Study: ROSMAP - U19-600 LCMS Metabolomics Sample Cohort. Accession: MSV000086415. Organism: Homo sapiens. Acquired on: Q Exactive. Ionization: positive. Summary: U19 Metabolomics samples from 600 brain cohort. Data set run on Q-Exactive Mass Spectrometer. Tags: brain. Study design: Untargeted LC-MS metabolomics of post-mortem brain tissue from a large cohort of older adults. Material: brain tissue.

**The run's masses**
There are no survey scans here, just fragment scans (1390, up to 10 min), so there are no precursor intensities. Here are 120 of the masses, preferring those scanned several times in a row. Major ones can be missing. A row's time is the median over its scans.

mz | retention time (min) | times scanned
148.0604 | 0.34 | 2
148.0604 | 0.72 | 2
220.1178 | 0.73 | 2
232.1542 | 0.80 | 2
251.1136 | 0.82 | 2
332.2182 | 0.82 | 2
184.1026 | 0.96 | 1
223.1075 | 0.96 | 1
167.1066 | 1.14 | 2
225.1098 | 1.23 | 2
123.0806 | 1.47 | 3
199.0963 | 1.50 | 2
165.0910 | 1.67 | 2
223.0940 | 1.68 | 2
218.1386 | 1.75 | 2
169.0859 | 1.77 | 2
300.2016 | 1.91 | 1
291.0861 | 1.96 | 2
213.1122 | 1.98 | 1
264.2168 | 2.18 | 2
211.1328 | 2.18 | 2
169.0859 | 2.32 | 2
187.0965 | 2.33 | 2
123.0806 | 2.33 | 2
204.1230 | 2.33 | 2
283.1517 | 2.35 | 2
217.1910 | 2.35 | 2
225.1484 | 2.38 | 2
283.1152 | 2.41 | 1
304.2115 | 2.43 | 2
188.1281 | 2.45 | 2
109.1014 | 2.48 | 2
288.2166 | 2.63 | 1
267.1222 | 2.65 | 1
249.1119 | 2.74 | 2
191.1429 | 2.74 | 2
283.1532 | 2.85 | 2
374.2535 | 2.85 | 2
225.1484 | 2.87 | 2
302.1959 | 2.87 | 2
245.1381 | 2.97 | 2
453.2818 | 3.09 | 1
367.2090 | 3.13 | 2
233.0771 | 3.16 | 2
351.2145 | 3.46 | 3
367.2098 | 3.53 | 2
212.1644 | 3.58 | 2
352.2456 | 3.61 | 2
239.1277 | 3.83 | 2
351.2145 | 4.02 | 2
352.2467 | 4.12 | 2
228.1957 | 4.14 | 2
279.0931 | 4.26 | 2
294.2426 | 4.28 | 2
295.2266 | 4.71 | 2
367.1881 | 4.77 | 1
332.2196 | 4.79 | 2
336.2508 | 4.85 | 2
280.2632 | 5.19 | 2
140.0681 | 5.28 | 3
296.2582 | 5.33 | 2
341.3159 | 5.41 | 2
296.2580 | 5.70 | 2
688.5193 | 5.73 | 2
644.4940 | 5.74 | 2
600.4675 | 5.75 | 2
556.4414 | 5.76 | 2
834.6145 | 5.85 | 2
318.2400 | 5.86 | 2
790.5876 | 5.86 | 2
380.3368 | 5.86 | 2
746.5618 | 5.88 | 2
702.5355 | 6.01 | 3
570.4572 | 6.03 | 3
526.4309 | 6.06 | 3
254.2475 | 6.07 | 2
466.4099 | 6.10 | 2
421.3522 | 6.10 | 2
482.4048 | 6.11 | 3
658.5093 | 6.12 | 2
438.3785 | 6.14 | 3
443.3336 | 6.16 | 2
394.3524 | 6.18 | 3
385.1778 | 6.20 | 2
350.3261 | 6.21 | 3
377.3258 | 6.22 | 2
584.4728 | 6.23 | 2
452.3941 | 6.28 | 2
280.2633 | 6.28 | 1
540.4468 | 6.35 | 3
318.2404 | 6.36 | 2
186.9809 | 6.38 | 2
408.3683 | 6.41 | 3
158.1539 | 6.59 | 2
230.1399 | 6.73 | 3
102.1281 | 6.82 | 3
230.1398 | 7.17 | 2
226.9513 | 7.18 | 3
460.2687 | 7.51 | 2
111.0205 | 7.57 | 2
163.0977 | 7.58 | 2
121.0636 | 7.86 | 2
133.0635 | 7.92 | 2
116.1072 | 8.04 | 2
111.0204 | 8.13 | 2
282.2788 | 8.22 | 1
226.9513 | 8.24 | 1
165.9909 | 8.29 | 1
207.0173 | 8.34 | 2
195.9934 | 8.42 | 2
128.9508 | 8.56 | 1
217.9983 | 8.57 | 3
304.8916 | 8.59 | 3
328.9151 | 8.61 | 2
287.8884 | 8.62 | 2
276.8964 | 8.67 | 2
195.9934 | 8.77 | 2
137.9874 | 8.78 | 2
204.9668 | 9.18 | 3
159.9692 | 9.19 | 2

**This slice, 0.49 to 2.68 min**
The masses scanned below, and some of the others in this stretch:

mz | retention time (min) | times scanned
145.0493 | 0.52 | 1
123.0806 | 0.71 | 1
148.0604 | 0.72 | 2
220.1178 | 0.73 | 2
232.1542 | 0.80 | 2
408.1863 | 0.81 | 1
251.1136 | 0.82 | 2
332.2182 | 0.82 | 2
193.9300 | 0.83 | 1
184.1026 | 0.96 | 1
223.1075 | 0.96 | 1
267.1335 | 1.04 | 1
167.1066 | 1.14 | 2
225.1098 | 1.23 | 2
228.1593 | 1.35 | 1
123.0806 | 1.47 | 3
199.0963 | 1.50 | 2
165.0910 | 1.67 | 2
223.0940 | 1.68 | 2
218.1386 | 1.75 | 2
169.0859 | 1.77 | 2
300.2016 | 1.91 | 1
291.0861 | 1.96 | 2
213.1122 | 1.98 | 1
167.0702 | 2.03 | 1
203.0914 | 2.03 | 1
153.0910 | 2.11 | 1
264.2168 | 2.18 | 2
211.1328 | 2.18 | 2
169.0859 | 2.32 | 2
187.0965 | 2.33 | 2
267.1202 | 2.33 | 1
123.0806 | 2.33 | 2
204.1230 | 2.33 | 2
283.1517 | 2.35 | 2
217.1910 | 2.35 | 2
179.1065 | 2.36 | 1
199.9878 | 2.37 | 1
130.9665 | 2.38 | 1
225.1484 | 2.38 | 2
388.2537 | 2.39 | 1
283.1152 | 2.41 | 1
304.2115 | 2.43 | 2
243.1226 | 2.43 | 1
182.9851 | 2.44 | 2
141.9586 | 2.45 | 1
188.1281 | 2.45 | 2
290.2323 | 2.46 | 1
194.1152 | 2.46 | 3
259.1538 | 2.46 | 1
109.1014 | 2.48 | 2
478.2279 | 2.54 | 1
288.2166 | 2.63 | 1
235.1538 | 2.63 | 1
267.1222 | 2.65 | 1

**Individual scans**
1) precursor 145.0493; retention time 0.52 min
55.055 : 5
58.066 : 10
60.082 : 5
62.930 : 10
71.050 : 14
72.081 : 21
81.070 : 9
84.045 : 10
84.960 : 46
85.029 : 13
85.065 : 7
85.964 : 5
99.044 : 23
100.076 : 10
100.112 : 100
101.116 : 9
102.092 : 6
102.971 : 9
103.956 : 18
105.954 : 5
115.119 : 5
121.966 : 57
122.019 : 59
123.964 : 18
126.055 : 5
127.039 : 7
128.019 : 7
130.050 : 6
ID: Composition C6H9O4+; not identified further. May be an in-source fragment. Some main peaks are unassigned, so the spectrum may be mixed.

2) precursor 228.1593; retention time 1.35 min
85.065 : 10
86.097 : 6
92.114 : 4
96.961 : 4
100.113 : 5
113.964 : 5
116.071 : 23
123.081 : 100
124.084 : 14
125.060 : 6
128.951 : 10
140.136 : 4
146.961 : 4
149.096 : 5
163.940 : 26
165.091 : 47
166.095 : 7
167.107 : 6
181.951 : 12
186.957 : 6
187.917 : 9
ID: Composition C12H22NO3+; not identified further.
Peaks: m/z 85.065 C5H9O+; m/z 123.081 C8H11O+; m/z 125.060 C7H9O2+; m/z 149.096 C10H13O+; m/z 165.091 C10H13O2+; m/z 167.107 C10H15O2+ loss of C2H7NO

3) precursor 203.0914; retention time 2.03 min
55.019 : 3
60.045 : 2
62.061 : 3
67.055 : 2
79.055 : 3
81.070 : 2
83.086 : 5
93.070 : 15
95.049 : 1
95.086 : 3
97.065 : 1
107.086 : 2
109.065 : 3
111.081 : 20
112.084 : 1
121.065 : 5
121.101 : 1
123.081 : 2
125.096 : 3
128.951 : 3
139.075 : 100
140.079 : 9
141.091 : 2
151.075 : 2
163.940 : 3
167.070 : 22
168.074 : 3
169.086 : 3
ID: Ion C9H15O5+, likely [M+H]+ of C9H14O5; structure open.
Peaks: m/z 83.086 C6H11+; m/z 93.070 C7H9+; m/z 111.081 C7H11O+ loss of C2H4O4; m/z 121.065 C8H9O+; m/z 139.075 C8H11O2+ loss of CH2O2 + H2O; m/z 167.070 C9H11O3+ loss of 2 H2O

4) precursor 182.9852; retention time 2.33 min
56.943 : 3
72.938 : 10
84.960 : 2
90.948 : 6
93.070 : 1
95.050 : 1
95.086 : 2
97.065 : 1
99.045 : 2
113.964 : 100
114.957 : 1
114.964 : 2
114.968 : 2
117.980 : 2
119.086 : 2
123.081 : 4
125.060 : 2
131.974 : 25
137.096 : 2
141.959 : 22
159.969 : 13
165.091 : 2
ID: Reads as inorganic or metal-containing ion.

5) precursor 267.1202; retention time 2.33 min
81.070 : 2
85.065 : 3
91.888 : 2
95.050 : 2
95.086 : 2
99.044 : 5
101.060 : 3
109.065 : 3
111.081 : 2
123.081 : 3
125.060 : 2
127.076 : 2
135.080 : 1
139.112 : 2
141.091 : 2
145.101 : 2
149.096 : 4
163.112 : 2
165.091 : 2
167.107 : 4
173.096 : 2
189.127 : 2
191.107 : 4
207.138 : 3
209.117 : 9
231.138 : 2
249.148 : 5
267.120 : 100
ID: Ion C12H20NaO5+, likely [M+Na]+ of C12H20O5; structure open.
Peaks: m/z 81.070 C6H9+; m/z 85.065 C5H9O+; m/z 95.050 C6H7O+; m/z 95.086 C7H11+; m/z 99.044 C5H7O2+; m/z 101.060 C5H9O2+; m/z 109.065 C7H9O+; m/z 111.081 C7H11O+; m/z 123.081 C8H11O+; m/z 125.060 C7H9O2+; m/z 127.076 C7H11O2+; m/z 135.080 C9H11O+; m/z 139.112 C9H15O+; m/z 141.091 C8H13O2+; m/z 145.101 C11H13+; m/z 149.096 C10H13O+; m/z 163.112 C11H15O+; m/z 165.091 C10H13O2+; m/z 167.107 C10H15O2+; m/z 173.096 C12H13O+; m/z 191.107 C12H15O2+; m/z 209.117 C12H17O3+; m/z 267.120 precursor

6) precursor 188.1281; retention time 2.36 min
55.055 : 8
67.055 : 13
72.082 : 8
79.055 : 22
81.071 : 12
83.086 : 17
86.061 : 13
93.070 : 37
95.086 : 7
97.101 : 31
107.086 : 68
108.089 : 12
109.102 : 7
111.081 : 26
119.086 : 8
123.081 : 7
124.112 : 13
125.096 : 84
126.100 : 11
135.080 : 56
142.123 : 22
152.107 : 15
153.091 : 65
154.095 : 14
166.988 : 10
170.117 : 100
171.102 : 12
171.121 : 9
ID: Tentatively 9-amino-9-oxononanoic acid, NC(=O)CCCCCCCC(=O)O (C9H17NO3, [M+H]+). Class: Fatty Acyls.
Peaks: m/z 55.055 C4H7+; m/z 67.055 C5H7+; m/z 72.082 C4H10N+; m/z 79.055 C6H7+; m/z 81.071 C6H9+; m/z 83.086 C6H11+; m/z 86.061 C4H8NO+; m/z 93.070 C7H9+; m/z 95.086 C7H11+ loss of C2H7NO3; m/z 97.101 C7H13+ loss of C2H5NO3; m/z 107.086 C8H11+; m/z 109.102 C8H13+ loss of CH5NO3; m/z 111.081 C7H11O+ loss of C2H7NO2; m/z 123.081 C8H11O+; m/z 124.112 C8H14N+ loss of CH2O2 + H2O; m/z 125.096 C8H13O+ loss of CH5NO2; m/z 135.080 C9H11O+ loss of 2 H2O + NH3; m/z 142.123 C8H16NO+ loss of CH2O2; m/z 152.107 C9H14NO+ loss of 2 H2O; m/z 153.091 C9H13O2+ loss of H2O + NH3; m/z 170.117 C9H16NO2+ loss of H2O; m/z 171.102 C9H15O3+ loss of NH3
Structure candidates for C9H17NO3 [M+H]+, most likely first: 9-amino-9-oxononanoic acid, NC(=O)CCCCCCCC(=O)O 0.50; 8-amino-7-oxononanoic acid, CC(N)C(=O)CCCCCC(=O)O 0.07; 8-amino-2-methyl-8-oxooctanoic acid, CC(CCCCCC(N)=O)C(=O)O 0.05; not listed 0.38

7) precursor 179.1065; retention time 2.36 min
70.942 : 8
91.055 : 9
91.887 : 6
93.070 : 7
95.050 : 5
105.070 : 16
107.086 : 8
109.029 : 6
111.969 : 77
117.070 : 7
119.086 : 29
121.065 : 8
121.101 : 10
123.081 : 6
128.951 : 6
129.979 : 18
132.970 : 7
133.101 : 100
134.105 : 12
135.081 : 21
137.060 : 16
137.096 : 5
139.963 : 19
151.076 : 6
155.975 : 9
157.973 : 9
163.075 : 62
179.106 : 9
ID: Ion C11H15O2+, likely [M+H]+ of C11H14O2; structure open.
Peaks: m/z 91.055 C7H7+ loss of C4H8O2; m/z 93.070 C7H9+ loss of C4H6O2; m/z 95.050 C6H7O+ loss of C5H8O; m/z 105.070 C8H9+ loss of C3H6O2; m/z 107.086 C8H11+ loss of C3H4O2; m/z 109.029 C6H5O2+ loss of C5H10; m/z 117.070 C9H9+ loss of C2H6O2; m/z 119.086 C9H11+ loss of C2H4O2; m/z 121.065 C8H9O+ loss of C3H6O; m/z 121.101 C9H13+ loss of C2H2O2; m/z 123.081 C8H11O+ loss of C3H4O; m/z 133.101 C10H13+ loss of CH2O2; m/z 135.081 C9H11O+ loss of C2H4O; m/z 137.060 C8H9O2+ loss of C3H6; m/z 137.096 C9H13O+ loss of C2H2O; m/z 151.076 C9H11O2+ loss of C2H4; m/z 163.075 C10H11O2+ loss of CH4; m/z 179.106 precursor

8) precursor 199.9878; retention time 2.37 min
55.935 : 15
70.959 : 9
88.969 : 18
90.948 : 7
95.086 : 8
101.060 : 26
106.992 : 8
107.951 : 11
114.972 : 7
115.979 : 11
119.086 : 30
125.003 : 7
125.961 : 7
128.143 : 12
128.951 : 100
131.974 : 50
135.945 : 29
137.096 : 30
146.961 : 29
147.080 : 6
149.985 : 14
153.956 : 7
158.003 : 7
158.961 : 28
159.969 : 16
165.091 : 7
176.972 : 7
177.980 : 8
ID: Reads as inorganic or metal-containing ion.

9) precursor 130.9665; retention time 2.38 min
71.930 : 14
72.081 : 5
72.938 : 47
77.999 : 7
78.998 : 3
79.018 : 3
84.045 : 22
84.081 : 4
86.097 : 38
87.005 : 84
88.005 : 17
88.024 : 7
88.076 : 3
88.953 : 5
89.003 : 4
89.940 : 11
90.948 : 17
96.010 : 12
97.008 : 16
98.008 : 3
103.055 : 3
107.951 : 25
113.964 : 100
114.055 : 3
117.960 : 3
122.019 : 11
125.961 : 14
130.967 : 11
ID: Likely iron adduct ion: FeC2H5NO2+.

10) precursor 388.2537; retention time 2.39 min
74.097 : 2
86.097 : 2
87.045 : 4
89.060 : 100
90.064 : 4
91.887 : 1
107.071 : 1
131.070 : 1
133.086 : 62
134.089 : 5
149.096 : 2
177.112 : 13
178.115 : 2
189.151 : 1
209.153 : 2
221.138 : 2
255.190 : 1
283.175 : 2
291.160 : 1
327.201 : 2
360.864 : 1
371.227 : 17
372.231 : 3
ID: Likely Octaethylene glycol, OCCOCCOCCOCCOCCOCCOCCOCCO (C16H34O9, [M+NH4]+). Class: Organooxygen compounds.
Peaks: m/z 89.060 C4H9O2+; m/z 133.086 C6H13O3+; m/z 177.112 C8H17O4+; m/z 371.227 C16H35O9+ loss of NH3
Structure candidates for C16H34O9 [M+NH4]+, most likely first: Octaethylene glycol, OCCOCCOCCOCCOCCOCCOCCOCCO 0.89; not listed 0.11

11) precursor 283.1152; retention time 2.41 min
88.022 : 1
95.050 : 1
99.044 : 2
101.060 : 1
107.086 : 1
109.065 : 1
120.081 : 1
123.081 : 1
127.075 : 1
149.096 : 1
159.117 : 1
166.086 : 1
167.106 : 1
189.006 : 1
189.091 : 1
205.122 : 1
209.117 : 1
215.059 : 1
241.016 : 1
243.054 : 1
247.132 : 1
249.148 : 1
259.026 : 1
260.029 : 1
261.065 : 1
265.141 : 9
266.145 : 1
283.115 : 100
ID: Composition C12H20NaO6+; not identified further. This ion alone may not settle the call.

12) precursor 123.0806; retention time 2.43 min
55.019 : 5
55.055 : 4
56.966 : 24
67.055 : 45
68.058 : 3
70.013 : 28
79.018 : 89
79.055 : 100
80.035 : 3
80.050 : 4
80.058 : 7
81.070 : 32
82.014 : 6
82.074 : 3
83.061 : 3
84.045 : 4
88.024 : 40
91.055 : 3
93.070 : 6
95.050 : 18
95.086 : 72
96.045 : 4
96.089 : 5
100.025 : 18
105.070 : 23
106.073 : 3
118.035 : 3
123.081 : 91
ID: Ion C8H11O+, likely [M+H]+ of C8H10O; structure open.
Peaks: m/z 55.019 C3H3O+ loss of C5H8; m/z 67.055 C5H7+ loss of C3H4O; m/z 79.018 C5H3O+ loss of C3H8; m/z 79.055 C6H7+ loss of C2H4O; m/z 81.070 C6H9+ loss of C2H2O; m/z 93.070 C7H9+ loss of CH2O; m/z 95.050 C6H7O+ loss of C2H4; m/z 95.086 C7H11+ loss of CO; m/z 105.070 C8H9+ loss of H2O; m/z 123.081 precursor

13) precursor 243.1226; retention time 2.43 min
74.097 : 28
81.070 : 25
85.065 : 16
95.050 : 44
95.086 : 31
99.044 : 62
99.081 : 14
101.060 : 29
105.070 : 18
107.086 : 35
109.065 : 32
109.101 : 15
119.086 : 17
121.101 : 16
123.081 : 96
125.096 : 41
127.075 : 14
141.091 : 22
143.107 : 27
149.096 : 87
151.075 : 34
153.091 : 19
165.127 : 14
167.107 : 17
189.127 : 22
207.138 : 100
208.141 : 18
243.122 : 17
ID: Ion C12H19O5+, likely [M+H]+ of C12H18O5; structure open.
Peaks: m/z 81.070 C6H9+; m/z 85.065 C5H9O+; m/z 95.050 C6H7O+; m/z 95.086 C7H11+; m/z 99.044 C5H7O2+; m/z 99.081 C6H11O+; m/z 101.060 C5H9O2+; m/z 105.070 C8H9+; m/z 107.086 C8H11+; m/z 109.065 C7H9O+; m/z 109.101 C8H13+; m/z 119.086 C9H11+; m/z 121.101 C9H13+; m/z 123.081 C8H11O+; m/z 125.096 C8H13O+; m/z 127.075 C7H11O2+; m/z 141.091 C8H13O2+; m/z 143.107 C8H15O2+; m/z 149.096 C10H13O+ loss of C2H6O4; m/z 151.075 C9H11O2+ loss of C3H8O3; m/z 153.091 C9H13O2+ loss of C3H6O3; m/z 165.127 C11H17O+ loss of CH2O4; m/z 167.107 C10H15O2+ loss of C2H4O3; m/z 243.122 precursor

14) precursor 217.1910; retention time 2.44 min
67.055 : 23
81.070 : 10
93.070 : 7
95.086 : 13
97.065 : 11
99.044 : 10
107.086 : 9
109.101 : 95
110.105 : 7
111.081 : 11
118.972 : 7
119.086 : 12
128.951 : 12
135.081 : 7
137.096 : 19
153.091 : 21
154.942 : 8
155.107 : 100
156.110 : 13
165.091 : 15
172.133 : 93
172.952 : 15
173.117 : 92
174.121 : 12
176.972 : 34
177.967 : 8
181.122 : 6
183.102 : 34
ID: Ion formula probably C11H25N2O2+. This ion alone may not settle the call. Some main peaks are unassigned, so the spectrum may be mixed.

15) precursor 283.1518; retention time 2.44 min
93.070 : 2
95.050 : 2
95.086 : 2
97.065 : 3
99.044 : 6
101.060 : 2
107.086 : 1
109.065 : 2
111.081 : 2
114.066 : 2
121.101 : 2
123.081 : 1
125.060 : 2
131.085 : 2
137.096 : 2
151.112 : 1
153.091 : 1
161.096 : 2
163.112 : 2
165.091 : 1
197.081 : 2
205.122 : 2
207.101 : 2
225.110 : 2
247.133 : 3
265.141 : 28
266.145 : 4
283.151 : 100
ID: Ion C13H24NaO5+, likely [M+Na]+ of C13H24O5; structure open. A better scan would help confirm this.
Peaks: m/z 93.070 C7H9+; m/z 95.050 C6H7O+; m/z 95.086 C7H11+; m/z 97.065 C6H9O+; m/z 99.044 C5H7O2+; m/z 101.060 C5H9O2+; m/z 107.086 C8H11+; m/z 109.065 C7H9O+; m/z 111.081 C7H11O+; m/z 121.101 C9H13+; m/z 123.081 C8H11O+; m/z 125.060 C7H9O2+; m/z 131.085 C10H11+; m/z 137.096 C9H13O+; m/z 151.112 C10H15O+; m/z 153.091 C9H13O2+; m/z 161.096 C11H13O+; m/z 163.112 C11H15O+; m/z 165.091 C10H13O2+; m/z 205.122 C13H17O2+; m/z 225.110 C10H18NaO4+ loss of C3H6O; m/z 265.141 C13H22NaO4+ loss of H2O; m/z 283.151 precursor

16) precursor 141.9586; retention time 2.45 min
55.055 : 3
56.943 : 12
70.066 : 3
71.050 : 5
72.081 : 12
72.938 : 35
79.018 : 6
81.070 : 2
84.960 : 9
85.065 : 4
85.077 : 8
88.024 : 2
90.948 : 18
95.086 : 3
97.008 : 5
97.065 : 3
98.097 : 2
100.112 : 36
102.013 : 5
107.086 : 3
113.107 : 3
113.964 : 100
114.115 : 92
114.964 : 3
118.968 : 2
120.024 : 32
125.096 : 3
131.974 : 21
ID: Reads as inorganic or metal-containing ion.

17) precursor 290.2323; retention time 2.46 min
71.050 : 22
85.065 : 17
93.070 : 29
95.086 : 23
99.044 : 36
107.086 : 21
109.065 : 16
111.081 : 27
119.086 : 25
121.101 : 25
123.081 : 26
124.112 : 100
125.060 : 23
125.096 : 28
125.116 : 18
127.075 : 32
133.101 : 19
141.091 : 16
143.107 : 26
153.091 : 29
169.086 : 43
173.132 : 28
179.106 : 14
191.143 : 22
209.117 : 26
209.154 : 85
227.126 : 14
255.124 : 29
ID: Ion formula probably C15H32NO4+.
Peaks: m/z 71.050 C4H7O+; m/z 85.065 C5H9O+; m/z 93.070 C7H9+; m/z 95.086 C7H11+; m/z 99.044 C5H7O2+; m/z 107.086 C8H11+; m/z 109.065 C7H9O+; m/z 111.081 C7H11O+; m/z 119.086 C9H11+; m/z 121.101 C9H13+; m/z 123.081 C8H11O+; m/z 125.060 C7H9O2+; m/z 125.096 C8H13O+; m/z 127.075 C7H11O2+; m/z 133.101 C10H13+; m/z 141.091 C8H13O2+; m/z 143.107 C8H15O2+; m/z 153.091 C9H13O2+; m/z 173.132 C13H17+; m/z 191.143 C13H19O+; m/z 209.154 C13H21O2+

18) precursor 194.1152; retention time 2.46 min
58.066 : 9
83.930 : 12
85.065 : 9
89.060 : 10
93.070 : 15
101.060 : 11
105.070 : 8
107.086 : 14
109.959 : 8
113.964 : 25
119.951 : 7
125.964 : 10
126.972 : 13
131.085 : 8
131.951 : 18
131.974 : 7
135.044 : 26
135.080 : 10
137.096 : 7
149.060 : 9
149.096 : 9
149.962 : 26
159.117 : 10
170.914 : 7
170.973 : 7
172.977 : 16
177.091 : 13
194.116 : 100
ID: Reads as inorganic or metal-containing ion. A better scan would help confirm this.

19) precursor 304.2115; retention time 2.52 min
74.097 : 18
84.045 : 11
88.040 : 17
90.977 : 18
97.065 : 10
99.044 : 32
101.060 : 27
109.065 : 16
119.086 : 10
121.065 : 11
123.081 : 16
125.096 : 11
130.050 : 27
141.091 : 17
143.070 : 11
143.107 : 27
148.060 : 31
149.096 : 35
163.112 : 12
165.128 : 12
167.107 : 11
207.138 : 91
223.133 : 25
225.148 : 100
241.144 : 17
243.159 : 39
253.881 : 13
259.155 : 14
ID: Ion formula probably C15H30NO5+.
Peaks: m/z 97.065 C6H9O+; m/z 99.044 C5H7O2+; m/z 101.060 C5H9O2+; m/z 109.065 C7H9O+; m/z 119.086 C9H11+; m/z 121.065 C8H9O+; m/z 123.081 C8H11O+; m/z 125.096 C8H13O+; m/z 141.091 C8H13O2+; m/z 143.070 C7H11O3+; m/z 143.107 C8H15O2+; m/z 149.096 C10H13O+; m/z 163.112 C11H15O+; m/z 165.128 C11H17O+; m/z 167.107 C10H15O2+; m/z 207.138 C13H19O2+; m/z 223.133 C13H19O3+; m/z 225.148 C13H21O3+; m/z 241.144 C13H21O4+; m/z 243.159 C13H23O4+ loss of C2H7NO; m/z 259.155 C13H23O5+ loss of C2H7N

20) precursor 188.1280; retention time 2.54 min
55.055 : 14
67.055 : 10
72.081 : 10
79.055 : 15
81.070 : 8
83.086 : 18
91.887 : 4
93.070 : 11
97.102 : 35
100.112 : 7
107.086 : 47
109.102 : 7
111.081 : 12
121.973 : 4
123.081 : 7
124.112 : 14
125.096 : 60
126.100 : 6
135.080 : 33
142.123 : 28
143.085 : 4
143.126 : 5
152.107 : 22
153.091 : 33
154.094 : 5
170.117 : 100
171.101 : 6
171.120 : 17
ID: Tentatively 9-amino-9-oxononanoic acid, NC(=O)CCCCCCCC(=O)O (C9H17NO3, [M+H]+). Class: Fatty Acyls.
Peaks: m/z 55.055 C4H7+; m/z 67.055 C5H7+; m/z 72.081 C4H10N+; m/z 79.055 C6H7+; m/z 81.070 C6H9+; m/z 83.086 C6H11+; m/z 93.070 C7H9+; m/z 97.102 C7H13+ loss of C2H5NO3; m/z 100.112 C6H14N+ loss of C3H4O3; m/z 107.086 C8H11+; m/z 109.102 C8H13+ loss of CH5NO3; m/z 111.081 C7H11O+ loss of C2H7NO2; m/z 123.081 C8H11O+; m/z 124.112 C8H14N+ loss of CH2O2 + H2O; m/z 125.096 C8H13O+ loss of CH5NO2; m/z 135.080 C9H11O+ loss of 2 H2O + NH3; m/z 142.123 C8H16NO+ loss of CH2O2; m/z 152.107 C9H14NO+ loss of 2 H2O; m/z 153.091 C9H13O2+ loss of H2O + NH3; m/z 170.117 C9H16NO2+ loss of H2O; m/z 171.101 C9H15O3+ loss of NH3
Structure candidates for C9H17NO3 [M+H]+, most likely first: 9-amino-9-oxononanoic acid, NC(=O)CCCCCCCC(=O)O 0.51; 8-amino-7-oxononanoic acid, CC(N)C(=O)CCCCCC(=O)O 0.07; 8-amino-2-methyl-8-oxooctanoic acid, CC(CCCCCC(N)=O)C(=O)O 0.05; not listed 0.37

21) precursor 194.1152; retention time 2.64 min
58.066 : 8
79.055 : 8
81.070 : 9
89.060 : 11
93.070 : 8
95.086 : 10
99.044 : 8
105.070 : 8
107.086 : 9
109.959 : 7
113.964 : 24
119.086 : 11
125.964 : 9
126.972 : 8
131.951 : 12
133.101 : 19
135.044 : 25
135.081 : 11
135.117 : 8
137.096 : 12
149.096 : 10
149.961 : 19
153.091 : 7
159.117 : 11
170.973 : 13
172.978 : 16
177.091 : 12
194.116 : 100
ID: Low-mass fragments fit 99.044 C5H7O2+, 95.086 C7H11+, 89.060 C4H9O2+, 81.070 C6H9+.

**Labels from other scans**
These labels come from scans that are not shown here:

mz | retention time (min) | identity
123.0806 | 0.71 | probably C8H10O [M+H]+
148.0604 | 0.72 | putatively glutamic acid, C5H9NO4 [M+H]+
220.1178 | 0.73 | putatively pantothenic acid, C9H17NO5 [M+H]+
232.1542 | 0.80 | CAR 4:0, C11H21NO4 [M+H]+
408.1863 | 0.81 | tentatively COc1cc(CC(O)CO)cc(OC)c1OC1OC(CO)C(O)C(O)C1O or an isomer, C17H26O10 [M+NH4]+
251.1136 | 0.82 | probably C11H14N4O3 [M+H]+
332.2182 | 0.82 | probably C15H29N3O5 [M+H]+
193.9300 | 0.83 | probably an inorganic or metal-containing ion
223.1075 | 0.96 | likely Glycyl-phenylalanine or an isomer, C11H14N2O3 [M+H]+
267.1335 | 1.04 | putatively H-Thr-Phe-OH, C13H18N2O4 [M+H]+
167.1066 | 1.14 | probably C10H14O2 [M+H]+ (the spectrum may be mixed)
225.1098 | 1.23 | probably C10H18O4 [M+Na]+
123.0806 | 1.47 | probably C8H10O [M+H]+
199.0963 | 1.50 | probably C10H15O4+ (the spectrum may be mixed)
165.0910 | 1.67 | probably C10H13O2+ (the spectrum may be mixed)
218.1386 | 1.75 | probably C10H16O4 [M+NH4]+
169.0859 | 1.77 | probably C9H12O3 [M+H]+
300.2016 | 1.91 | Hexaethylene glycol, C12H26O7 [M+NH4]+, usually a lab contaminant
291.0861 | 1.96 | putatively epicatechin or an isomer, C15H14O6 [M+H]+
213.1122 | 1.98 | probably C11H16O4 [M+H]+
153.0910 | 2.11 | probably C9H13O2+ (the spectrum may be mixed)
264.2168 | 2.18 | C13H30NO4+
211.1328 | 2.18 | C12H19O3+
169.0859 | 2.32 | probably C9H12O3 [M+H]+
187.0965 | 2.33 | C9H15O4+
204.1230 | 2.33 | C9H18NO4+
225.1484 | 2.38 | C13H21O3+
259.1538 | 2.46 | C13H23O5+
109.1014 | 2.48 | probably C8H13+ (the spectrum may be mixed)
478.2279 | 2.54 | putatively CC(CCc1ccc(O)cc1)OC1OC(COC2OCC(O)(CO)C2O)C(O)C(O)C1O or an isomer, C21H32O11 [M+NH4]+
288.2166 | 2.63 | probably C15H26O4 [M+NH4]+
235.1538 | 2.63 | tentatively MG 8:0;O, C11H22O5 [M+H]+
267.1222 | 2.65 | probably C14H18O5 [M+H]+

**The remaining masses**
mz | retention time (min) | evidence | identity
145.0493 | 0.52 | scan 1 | probably C6H9O4+ (the spectrum may be mixed)
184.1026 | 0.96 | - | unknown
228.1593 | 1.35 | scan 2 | C12H22NO3+
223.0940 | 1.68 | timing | probably [M+Na]+ of the molecule that gives 218.1386 (C10H16O4)
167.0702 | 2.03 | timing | probably [M+H-2H2O]+ of the molecule that gives 203.0914 (C9H14O5)
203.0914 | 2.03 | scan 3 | probably C9H14O5 [M+H]+
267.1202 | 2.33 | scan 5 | probably C12H20O5 [M+Na]+
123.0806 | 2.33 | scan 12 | probably C8H10O [M+H]+
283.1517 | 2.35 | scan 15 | probably C13H24O5 [M+Na]+
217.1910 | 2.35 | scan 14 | tentatively C11H25N2O2+ (the spectrum may be mixed)
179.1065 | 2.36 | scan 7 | probably C11H14O2 [M+H]+
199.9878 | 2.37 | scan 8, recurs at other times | probably an inorganic or metal-containing ion (perhaps background, or a peak's tail)
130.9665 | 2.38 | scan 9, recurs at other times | probably an iron adduct ion (perhaps background, or a peak's tail)
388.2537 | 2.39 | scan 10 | likely Octaethylene glycol, C16H34O9 [M+NH4]+, usually a lab contaminant
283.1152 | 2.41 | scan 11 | probably C12H20NaO6+
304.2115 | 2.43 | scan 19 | tentatively C15H30NO5+
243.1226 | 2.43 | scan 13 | probably C12H18O5 [M+H]+
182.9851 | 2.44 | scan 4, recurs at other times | probably an inorganic or metal-containing ion (perhaps background, or a peak's tail)
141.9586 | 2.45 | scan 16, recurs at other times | probably an inorganic or metal-containing ion (perhaps background, or a peak's tail)
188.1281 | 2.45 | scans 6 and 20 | tentatively 9-amino-9-oxononanoic acid, C9H17NO3 [M+H]+
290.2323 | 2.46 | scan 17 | tentatively C15H32NO4+
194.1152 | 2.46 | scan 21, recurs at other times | unknown (perhaps background, or a peak's tail)

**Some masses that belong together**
- At 1.75 min, 2 masses probably come from one molecule, C10H16O4: 218.1386 [M+NH4]+ and 223.0940 [M+Na]+.
- At 2.03 min, 2 masses probably come from one molecule, C9H14O5: 203.0914 [M+H]+ and 167.0702 [M+H-2H2O]+.